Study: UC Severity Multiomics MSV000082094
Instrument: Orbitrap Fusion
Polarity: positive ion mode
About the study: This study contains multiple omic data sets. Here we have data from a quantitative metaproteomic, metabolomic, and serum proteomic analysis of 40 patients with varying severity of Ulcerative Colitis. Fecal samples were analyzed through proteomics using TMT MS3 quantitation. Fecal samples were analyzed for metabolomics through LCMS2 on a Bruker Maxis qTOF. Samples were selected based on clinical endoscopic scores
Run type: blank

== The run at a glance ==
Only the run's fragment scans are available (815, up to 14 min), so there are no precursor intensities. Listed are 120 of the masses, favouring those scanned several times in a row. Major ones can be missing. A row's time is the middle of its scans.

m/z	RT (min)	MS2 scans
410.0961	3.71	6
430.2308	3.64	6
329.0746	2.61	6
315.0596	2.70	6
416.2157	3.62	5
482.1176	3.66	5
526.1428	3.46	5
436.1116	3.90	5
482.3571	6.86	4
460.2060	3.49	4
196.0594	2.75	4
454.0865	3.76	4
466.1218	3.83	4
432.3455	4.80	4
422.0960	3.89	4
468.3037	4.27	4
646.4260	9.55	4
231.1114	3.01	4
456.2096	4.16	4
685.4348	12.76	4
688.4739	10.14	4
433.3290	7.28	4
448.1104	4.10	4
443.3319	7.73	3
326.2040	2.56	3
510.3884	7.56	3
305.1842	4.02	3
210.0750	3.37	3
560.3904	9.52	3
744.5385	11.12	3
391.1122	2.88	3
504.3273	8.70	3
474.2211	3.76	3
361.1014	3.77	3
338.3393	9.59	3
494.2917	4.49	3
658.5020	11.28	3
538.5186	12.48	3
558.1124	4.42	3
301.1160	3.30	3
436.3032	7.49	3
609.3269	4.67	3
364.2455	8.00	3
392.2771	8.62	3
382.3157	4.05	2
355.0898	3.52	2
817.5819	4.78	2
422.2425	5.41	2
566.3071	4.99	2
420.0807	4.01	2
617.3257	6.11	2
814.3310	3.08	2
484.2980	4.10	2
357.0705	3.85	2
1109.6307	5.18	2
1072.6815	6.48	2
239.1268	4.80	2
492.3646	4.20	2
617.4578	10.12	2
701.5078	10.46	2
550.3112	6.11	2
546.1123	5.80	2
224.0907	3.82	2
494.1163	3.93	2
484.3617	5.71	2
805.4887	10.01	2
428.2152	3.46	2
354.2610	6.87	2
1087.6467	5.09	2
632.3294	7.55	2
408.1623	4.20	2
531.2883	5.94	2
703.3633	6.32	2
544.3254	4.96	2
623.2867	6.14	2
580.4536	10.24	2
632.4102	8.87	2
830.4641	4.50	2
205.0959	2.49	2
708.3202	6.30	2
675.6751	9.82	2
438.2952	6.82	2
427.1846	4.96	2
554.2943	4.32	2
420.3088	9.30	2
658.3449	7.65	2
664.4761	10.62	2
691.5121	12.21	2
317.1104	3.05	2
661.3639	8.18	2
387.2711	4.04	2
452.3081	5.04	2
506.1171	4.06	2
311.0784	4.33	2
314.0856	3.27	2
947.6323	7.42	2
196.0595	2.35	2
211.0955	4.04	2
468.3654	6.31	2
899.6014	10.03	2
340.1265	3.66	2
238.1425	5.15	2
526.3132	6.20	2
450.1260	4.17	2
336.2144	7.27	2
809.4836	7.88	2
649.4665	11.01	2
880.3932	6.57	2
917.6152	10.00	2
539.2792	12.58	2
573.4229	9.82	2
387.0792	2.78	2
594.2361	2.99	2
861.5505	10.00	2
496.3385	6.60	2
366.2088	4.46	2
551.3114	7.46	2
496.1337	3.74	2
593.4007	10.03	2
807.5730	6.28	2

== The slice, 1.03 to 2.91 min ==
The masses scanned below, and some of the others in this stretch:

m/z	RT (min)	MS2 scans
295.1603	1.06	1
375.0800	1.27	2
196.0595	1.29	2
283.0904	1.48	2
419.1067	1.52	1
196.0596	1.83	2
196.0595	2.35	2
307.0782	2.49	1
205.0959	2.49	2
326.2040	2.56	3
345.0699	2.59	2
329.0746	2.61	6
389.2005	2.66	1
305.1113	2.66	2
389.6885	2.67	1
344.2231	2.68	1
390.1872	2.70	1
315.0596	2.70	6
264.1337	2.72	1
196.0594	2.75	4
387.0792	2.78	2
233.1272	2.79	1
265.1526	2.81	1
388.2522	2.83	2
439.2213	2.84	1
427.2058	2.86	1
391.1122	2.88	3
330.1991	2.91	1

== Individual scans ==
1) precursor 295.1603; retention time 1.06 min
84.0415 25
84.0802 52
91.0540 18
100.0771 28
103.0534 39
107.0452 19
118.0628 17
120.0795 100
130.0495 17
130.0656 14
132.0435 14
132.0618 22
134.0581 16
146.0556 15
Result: By mass alone: 130.0656 C9H8N+, 130.0495 C5H8NO3+, 91.0540 C7H7+, 84.0802 C5H10N+.

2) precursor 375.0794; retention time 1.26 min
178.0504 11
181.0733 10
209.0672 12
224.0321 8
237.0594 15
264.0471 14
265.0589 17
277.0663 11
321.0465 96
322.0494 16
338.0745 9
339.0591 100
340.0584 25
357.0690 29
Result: Tentative composition C17H15N2O8+. (p = 0.56).
Annotated peaks:
m/z 357.0690 C17H13N2O7+ (H2O lost)
m/z 339.0591 C17H11N2O6+ (2 H2O lost)
m/z 321.0465 C14H11NO8+•
m/z 265.0589 C15H9N2O3+
m/z 209.0672 C10H11NO4+•
m/z 178.0504 C9H8NO3+

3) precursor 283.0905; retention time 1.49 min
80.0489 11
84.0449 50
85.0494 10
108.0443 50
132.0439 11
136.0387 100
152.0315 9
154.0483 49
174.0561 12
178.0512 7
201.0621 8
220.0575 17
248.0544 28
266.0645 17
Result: Tentatively NC(CCC(=O)Nc1ccc(O)c(C(=O)O)c1)C(=O)O (C12H14N2O6, [M+H]+). (p = 0.50). Likely class: Carboxylic acids and derivatives.
Annotated peaks:
m/z 266.0645 C12H12NO6+ (NH3 lost)
m/z 248.0544 C12H10NO5+ (H2O + NH3 lost)
m/z 154.0483 C7H8NO3+
m/z 136.0387 C7H6NO2+
m/z 132.0439 C8H6NO+
m/z 108.0443 C6H6NO+
m/z 84.0449 C4H6NO+
m/z 80.0489 C5H6N+
Possible structures for C12H14N2O6 [M+H]+ (probability):
50% NC(CCC(=O)Nc1ccc(O)c(C(=O)O)c1)C(=O)O
4% Nc1ccc(O)c(C(=O)O)c1C(=O)CCC(N)C(=O)O
46% not listed

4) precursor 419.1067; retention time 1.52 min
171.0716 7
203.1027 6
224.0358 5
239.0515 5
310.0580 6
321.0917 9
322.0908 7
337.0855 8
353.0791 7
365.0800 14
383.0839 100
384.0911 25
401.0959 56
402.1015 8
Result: Tentative composition C19H19N2O9+. (p = 0.67).
Annotated peaks:
m/z 401.0959 C19H17N2O8+ (H2O lost)
m/z 384.0911 C19H16N2O7+•
m/z 383.0839 C19H15N2O7+ (2 H2O lost)
m/z 322.0908 C15H16NO7+ (C4H3NO2 lost)
m/z 239.0515 C6H11N2O8+

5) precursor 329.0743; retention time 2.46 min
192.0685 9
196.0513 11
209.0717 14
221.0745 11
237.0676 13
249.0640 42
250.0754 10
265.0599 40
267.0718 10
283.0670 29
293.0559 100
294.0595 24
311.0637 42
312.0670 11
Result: Ion C16H13N2O6+, likely [M+H]+ of C16H12N2O6; structure open. (p = 0.94).
Annotated peaks:
m/z 311.0637 C16H11N2O5+ (H2O lost)
m/z 293.0559 C16H9N2O4+ (2 H2O lost)
m/z 265.0599 C15H9N2O3+ (CH2O2 + H2O lost)
m/z 249.0640 C15H9N2O2+ (CH4O4 lost)
m/z 209.0717 C13H9N2O+
m/z 196.0513 C13H8O2+•
Possible structures for C16H12N2O6 [M+H]+ (probability):
11% Actinocin, Cc1c2oc3c(C)ccc(C(=O)O)c3nc-2c(C(=O)O)c(N)c1=O
89% not listed

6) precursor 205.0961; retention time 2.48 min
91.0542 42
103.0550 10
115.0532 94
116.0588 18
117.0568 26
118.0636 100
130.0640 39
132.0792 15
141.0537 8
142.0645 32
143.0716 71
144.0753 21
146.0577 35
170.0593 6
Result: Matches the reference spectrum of Tryptophan. Formula C11H12N2O2, ion [M+H]+, structure NC(Cc1c[nH]c2ccccc12)C(=O)O.
Annotated peaks:
m/z 170.0593 C11H8NO+ (H2O + NH3 lost)
m/z 143.0716 C10H9N+•
m/z 142.0645 C10H8N+ (CH5NO2 lost)
m/z 132.0792 C9H10N+ (piece *Cc1c[nH]c2ccccc12)
m/z 130.0640 C9H8N+ indolylmethyl (quinolinium)
m/z 118.0636 C8H8N+ (piece *c1c[nH]c2ccccc12)
m/z 115.0532 C9H7+ (C2H6N2O2 lost)
m/z 103.0550 C8H7+
m/z 91.0542 C7H7+

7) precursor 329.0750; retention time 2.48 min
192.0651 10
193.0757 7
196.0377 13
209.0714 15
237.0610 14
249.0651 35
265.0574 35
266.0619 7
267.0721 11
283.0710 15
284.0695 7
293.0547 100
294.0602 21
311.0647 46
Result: Ion C16H13N2O6+, likely [M+H]+ of C16H12N2O6; structure open. (p = 0.95).
Annotated peaks:
m/z 311.0647 C16H11N2O5+ (H2O lost)
m/z 293.0547 C16H9N2O4+ (2 H2O lost)
m/z 283.0710 C15H11N2O4+ (CH2O2 lost)
m/z 265.0574 C12H11NO6+•
m/z 249.0651 C15H9N2O2+ (CH4O4 lost)
m/z 209.0714 C13H9N2O+
m/z 193.0757 C13H9N2+
m/z 192.0651 C10H10NO3+
Possible structures for C16H12N2O6 [M+H]+ (probability):
11% Actinocin, Cc1c2oc3c(C)ccc(C(=O)O)c3nc-2c(C(=O)O)c(N)c1=O
89% not listed

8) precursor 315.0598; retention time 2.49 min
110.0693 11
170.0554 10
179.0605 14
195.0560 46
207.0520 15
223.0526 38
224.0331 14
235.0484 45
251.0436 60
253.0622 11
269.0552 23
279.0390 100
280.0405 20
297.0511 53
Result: Ion C15H11N2O6+, likely [M+H]+ of C15H10N2O6; structure open. (p = 0.93).
Annotated peaks:
m/z 297.0511 C15H9N2O5+ (H2O lost)
m/z 269.0552 C14H9N2O4+ (CH2O2 lost)
m/z 195.0560 C12H7N2O+
m/z 179.0605 C12H7N2+

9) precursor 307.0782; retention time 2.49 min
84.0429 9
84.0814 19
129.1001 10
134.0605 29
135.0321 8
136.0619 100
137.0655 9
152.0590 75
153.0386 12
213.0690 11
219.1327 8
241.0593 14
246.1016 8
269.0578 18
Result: By mass alone: 84.0814 C5H10N+.

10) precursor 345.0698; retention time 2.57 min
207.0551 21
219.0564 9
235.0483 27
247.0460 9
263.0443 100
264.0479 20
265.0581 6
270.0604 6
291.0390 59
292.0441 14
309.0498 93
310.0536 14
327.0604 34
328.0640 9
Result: Ion C16H13N2O7+, likely [M+H]+ of C16H12N2O7; structure open. (p = 0.97).
Annotated peaks:
m/z 327.0604 C16H11N2O6+ (H2O lost)
m/z 309.0498 C16H9N2O5+ (2 H2O lost)
m/z 265.0581 C15H9N2O3+ (CH4O4 lost)
m/z 207.0551 C13H7N2O+

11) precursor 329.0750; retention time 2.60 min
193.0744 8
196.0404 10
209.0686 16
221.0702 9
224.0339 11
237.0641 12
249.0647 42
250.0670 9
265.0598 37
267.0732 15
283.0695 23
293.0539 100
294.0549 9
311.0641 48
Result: Ion C16H13N2O6+, likely [M+H]+ of C16H12N2O6; structure open. (p = 0.96).
Annotated peaks:
m/z 311.0641 C16H11N2O5+ (H2O lost)
m/z 293.0539 C16H9N2O4+ (2 H2O lost)
m/z 283.0695 C15H11N2O4+ (CH2O2 lost)
m/z 265.0598 C15H9N2O3+ (CH2O2 + H2O lost)
m/z 249.0647 C15H9N2O2+ (CH4O4 lost)
m/z 237.0641 C14H9N2O2+ (C2H4O4 lost)
m/z 221.0702 C14H9N2O+
m/z 209.0686 C13H9N2O+
m/z 193.0744 C13H9N2+
Possible structures for C16H12N2O6 [M+H]+ (probability):
11% Actinocin, Cc1c2oc3c(C)ccc(C(=O)O)c3nc-2c(C(=O)O)c(N)c1=O
89% not listed

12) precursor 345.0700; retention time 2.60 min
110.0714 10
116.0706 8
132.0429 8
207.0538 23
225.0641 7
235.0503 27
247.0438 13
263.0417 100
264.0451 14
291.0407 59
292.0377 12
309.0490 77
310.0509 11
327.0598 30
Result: Ion C16H13N2O7+, likely [M+H]+ of C16H12N2O7; structure open. (p = 0.94).
Annotated peaks:
m/z 327.0598 C16H11N2O6+ (H2O lost)
m/z 309.0490 C16H9N2O5+ (2 H2O lost)
m/z 263.0417 C12H9NO6+•
m/z 225.0641 C13H9N2O2+
m/z 207.0538 C13H7N2O+
m/z 132.0429 C8H6NO+

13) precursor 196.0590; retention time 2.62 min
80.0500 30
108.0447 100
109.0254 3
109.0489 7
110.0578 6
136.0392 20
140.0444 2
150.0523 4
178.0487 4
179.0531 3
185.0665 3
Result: Likely N-Acetyl Mesalazine, CC(=O)Nc1ccc(O)c(C(=O)O)c1 (C9H9NO4, [M+H]+). (p = 0.83). Likely class: Benzene and substituted derivatives.
Annotated peaks:
m/z 136.0392 C7H6NO2+ (C2H4O2 lost)
m/z 108.0447 C6H6NO+ (C3H4O3 lost)
m/z 80.0500 C5H6N+
Possible structures for C9H9NO4 [M+H]+ (probability):
83% N-Acetyl Mesalazine, CC(=O)Nc1ccc(O)c(C(=O)O)c1
17% not listed

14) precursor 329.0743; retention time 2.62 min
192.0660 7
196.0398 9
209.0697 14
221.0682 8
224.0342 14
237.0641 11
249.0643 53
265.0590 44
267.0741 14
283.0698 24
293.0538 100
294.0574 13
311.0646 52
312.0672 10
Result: Ion C16H13N2O6+, likely [M+H]+ of C16H12N2O6; structure open. (p = 0.96).
Annotated peaks:
m/z 311.0646 C16H11N2O5+ (H2O lost)
m/z 293.0538 C16H9N2O4+ (2 H2O lost)
m/z 283.0698 C15H11N2O4+ (CH2O2 lost)
m/z 267.0741 C15H11N2O3+ (CH2O3 lost)
m/z 265.0590 C15H9N2O3+ (CH2O2 + H2O lost)
m/z 249.0643 C15H9N2O2+ (CH4O4 lost)
m/z 237.0641 C14H9N2O2+ (C2H4O4 lost)
m/z 209.0697 C13H9N2O+
m/z 192.0660 C10H10NO3+
Possible structures for C16H12N2O6 [M+H]+ (probability):
11% Actinocin, Cc1c2oc3c(C)ccc(C(=O)O)c3nc-2c(C(=O)O)c(N)c1=O
89% not listed

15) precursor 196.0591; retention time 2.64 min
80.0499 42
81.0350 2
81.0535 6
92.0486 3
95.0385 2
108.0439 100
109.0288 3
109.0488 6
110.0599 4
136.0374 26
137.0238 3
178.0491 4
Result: Ion formula C9H10NO4+; adduct and structure open. (p = 1.00).
Annotated peaks:
m/z 108.0439 C6H6NO+ (C3H4O3 lost)
m/z 80.0499 C5H6N+

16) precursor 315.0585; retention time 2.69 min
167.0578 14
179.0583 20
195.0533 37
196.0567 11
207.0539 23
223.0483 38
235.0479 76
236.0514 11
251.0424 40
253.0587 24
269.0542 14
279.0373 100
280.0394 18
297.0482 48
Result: Ion C15H11N2O6+, likely [M+H]+ of C15H10N2O6; structure open. (p = 0.95).
Annotated peaks:
m/z 297.0482 C15H9N2O5+ (H2O lost)
m/z 269.0542 C14H9N2O4+ (CH2O2 lost)
m/z 253.0587 C14H9N2O3+ (CH2O3 lost)
m/z 223.0483 C13H7N2O2+ (C2H4O4 lost)
m/z 207.0539 C13H7N2O+
m/z 195.0533 C12H7N2O+
m/z 179.0583 C12H7N2+

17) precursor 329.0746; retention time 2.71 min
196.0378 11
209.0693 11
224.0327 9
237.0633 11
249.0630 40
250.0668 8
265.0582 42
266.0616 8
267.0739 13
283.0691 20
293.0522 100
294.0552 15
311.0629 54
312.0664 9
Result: Ion C16H13N2O6+, likely [M+H]+ of C16H12N2O6; structure open. (p = 0.97).
Annotated peaks:
m/z 311.0629 C16H11N2O5+ (H2O lost)
m/z 283.0691 C15H11N2O4+ (CH2O2 lost)
m/z 267.0739 C15H11N2O3+ (CH2O3 lost)
m/z 265.0582 C15H9N2O3+ (CH2O2 + H2O lost)
m/z 237.0633 C14H9N2O2+ (C2H4O4 lost)
m/z 209.0693 C13H9N2O+
Possible structures for C16H12N2O6 [M+H]+ (probability):
11% Actinocin, Cc1c2oc3c(C)ccc(C(=O)O)c3nc-2c(C(=O)O)c(N)c1=O
89% not listed

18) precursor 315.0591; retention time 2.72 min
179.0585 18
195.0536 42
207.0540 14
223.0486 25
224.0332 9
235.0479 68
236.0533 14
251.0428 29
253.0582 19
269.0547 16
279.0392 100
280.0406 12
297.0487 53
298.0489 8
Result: Ion C15H11N2O6+, likely [M+H]+ of C15H10N2O6; structure open. (p = 0.95).
Annotated peaks:
m/z 297.0487 C15H9N2O5+ (H2O lost)
m/z 269.0547 C14H9N2O4+ (CH2O2 lost)
m/z 253.0582 C14H9N2O3+ (CH2O3 lost)
m/z 223.0486 C13H7N2O2+ (C2H4O4 lost)
m/z 207.0540 C13H7N2O+
m/z 195.0536 C12H7N2O+
m/z 179.0585 C12H7N2+

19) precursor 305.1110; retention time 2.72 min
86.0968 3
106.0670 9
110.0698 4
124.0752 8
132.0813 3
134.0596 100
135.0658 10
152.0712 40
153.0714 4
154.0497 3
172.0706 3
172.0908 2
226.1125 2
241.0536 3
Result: Ion C15H17N2O5+, likely [M+H]+ of C15H16N2O5; structure open. (p = 0.92).
Annotated peaks:
m/z 152.0712 C8H10NO2+
m/z 134.0596 C8H8NO+
m/z 124.0752 C7H10NO+

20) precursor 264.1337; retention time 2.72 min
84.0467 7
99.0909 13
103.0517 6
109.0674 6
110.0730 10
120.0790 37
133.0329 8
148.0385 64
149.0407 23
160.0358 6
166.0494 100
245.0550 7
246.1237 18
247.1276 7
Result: Tentative composition C13H18N3O3+. (p = 0.53).
Annotated peaks:
m/z 246.1237 C13H16N3O2+ (H2O lost)
m/z 166.0494 C8H8NO3+ (C5H10N2 lost)
m/z 148.0385 C8H6NO2+
m/z 120.0790 C8H10N+
m/z 99.0909 C5H11N2+

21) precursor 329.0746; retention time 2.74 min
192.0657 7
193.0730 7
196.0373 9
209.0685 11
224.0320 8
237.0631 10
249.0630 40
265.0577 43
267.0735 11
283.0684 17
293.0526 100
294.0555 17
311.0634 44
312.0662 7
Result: Ion C16H13N2O6+, likely [M+H]+ of C16H12N2O6; structure open. (p = 0.97).
Annotated peaks:
m/z 311.0634 C16H11N2O5+ (H2O lost)
m/z 293.0526 C16H9N2O4+ (2 H2O lost)
m/z 283.0684 C15H11N2O4+ (CH2O2 lost)
m/z 249.0630 C15H9N2O2+ (CH4O4 lost)
m/z 237.0631 C14H9N2O2+ (C2H4O4 lost)
m/z 209.0685 C13H9N2O+
m/z 192.0657 C10H10NO3+
Possible structures for C16H12N2O6 [M+H]+ (probability):
11% Actinocin, Cc1c2oc3c(C)ccc(C(=O)O)c3nc-2c(C(=O)O)c(N)c1=O
89% not listed

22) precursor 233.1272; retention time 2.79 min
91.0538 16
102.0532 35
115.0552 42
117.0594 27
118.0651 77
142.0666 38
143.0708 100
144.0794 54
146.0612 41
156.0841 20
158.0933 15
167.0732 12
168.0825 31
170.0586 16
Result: Ion formula C13H17N2O2+; adduct and structure open. This scan alone may not settle the call.

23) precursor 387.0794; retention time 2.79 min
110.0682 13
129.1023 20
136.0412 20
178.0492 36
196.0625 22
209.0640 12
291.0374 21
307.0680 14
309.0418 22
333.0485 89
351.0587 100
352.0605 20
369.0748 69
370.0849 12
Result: Ion C18H15N2O8+, likely [M+H]+ of C18H14N2O8; structure open. This scan alone may not settle the call. (p = 0.76).
Annotated peaks:
m/z 351.0587 C18H11N2O6+ (2 H2O lost)
m/z 196.0625 C12H8N2O+•
m/z 178.0492 C9H8NO3+

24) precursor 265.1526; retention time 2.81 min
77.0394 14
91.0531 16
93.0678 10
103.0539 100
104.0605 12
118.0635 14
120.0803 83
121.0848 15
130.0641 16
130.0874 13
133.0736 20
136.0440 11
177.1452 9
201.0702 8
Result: Ion C14H21N2O3+, likely [M+H]+ of C14H20N2O3; structure open. (p = 0.80). Likely class: Carboxylic acids and derivatives.
Annotated peaks:
m/z 130.0641 C9H8N+
m/z 120.0803 C8H10N+
m/z 118.0635 C8H8N+
m/z 104.0605 C8H8+•
m/z 103.0539 C8H7+
m/z 91.0531 C7H7+
m/z 77.0394 C6H5+

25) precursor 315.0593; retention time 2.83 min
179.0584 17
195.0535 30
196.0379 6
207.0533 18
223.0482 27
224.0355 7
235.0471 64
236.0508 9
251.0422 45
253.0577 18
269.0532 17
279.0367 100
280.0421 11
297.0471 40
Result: Ion C15H11N2O6+, likely [M+H]+ of C15H10N2O6; structure open. (p = 0.97).
Annotated peaks:
m/z 297.0471 C15H9N2O5+ (H2O lost)
m/z 269.0532 C14H9N2O4+ (CH2O2 lost)
m/z 235.0471 C11H9NO5+•
m/z 223.0482 C13H7N2O2+ (C2H4O4 lost)
m/z 207.0533 C13H7N2O+
m/z 195.0535 C12H7N2O+
m/z 179.0584 C12H7N2+

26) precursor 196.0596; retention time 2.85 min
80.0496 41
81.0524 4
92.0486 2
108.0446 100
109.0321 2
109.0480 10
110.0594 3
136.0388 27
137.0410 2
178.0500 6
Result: Ion formula C9H10NO4+; adduct and structure open. (p = 1.00).
Annotated peaks:
m/z 178.0500 C9H8NO3+ (H2O lost)
m/z 136.0388 C7H6NO2+ (C2H4O2 lost)
m/z 108.0446 C6H6NO+ (C3H4O3 lost)
m/z 80.0496 C5H6N+

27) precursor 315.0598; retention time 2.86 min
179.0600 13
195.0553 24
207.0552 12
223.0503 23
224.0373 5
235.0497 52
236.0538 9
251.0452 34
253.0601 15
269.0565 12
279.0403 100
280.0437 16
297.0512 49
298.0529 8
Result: Ion C15H11N2O6+, likely [M+H]+ of C15H10N2O6; structure open. (p = 0.98).
Annotated peaks:
m/z 297.0512 C15H9N2O5+ (H2O lost)
m/z 269.0565 C14H9N2O4+ (CH2O2 lost)
m/z 253.0601 C14H9N2O3+ (CH2O3 lost)
m/z 223.0503 C13H7N2O2+ (C2H4O4 lost)
m/z 207.0552 C13H7N2O+
m/z 195.0553 C12H7N2O+
m/z 179.0600 C12H7N2+

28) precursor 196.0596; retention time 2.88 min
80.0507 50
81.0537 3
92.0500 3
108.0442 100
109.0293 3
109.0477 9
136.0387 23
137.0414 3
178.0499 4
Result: Likely N-Acetyl Mesalazine, CC(=O)Nc1ccc(O)c(C(=O)O)c1 (C9H9NO4, [M+H]+). (p = 0.84).
Annotated peaks:
m/z 178.0499 C9H8NO3+ (H2O lost)
m/z 136.0387 C7H6NO2+ (C2H4O2 lost)
m/z 108.0442 C6H6NO+ (C3H4O3 lost)
Possible structures for C9H9NO4 [M+H]+ (probability):
84% N-Acetyl Mesalazine, CC(=O)Nc1ccc(O)c(C(=O)O)c1
16% not listed

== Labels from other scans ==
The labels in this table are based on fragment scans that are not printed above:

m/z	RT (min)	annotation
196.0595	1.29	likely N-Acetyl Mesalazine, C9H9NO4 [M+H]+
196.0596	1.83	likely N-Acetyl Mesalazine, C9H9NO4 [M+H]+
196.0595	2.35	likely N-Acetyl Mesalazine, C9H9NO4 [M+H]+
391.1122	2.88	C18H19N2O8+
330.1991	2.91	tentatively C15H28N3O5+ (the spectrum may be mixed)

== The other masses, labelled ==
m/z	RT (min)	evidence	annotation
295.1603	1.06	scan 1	not assigned
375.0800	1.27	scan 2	tentatively C17H15N2O8+
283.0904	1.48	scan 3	tentatively NC(CCC(=O)Nc1ccc(O)c(C(=O)O)c1)C(=O)O, C12H14N2O6 [M+H]+
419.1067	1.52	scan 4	tentatively C19H19N2O9+
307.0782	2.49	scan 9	not assigned
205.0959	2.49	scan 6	putatively Tryptophan, C11H12N2O2 [M+H]+
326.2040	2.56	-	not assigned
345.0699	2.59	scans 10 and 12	probably C16H12N2O7 [M+H]+
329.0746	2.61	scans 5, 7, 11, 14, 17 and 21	probably C16H12N2O6 [M+H]+
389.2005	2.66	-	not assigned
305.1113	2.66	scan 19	probably C15H16N2O5 [M+H]+
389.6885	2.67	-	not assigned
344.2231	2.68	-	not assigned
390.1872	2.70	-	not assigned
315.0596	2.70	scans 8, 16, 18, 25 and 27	probably C15H10N2O6 [M+H]+
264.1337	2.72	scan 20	tentatively C13H18N3O3+
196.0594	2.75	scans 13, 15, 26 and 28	likely N-Acetyl Mesalazine, C9H9NO4 [M+H]+
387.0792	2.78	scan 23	probably C18H14N2O8 [M+H]+
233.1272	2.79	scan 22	probably C13H17N2O2+
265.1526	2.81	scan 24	probably C14H20N2O3 [M+H]+
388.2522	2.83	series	likely an ethoxylated polymer, in a series with steps of C2H4O
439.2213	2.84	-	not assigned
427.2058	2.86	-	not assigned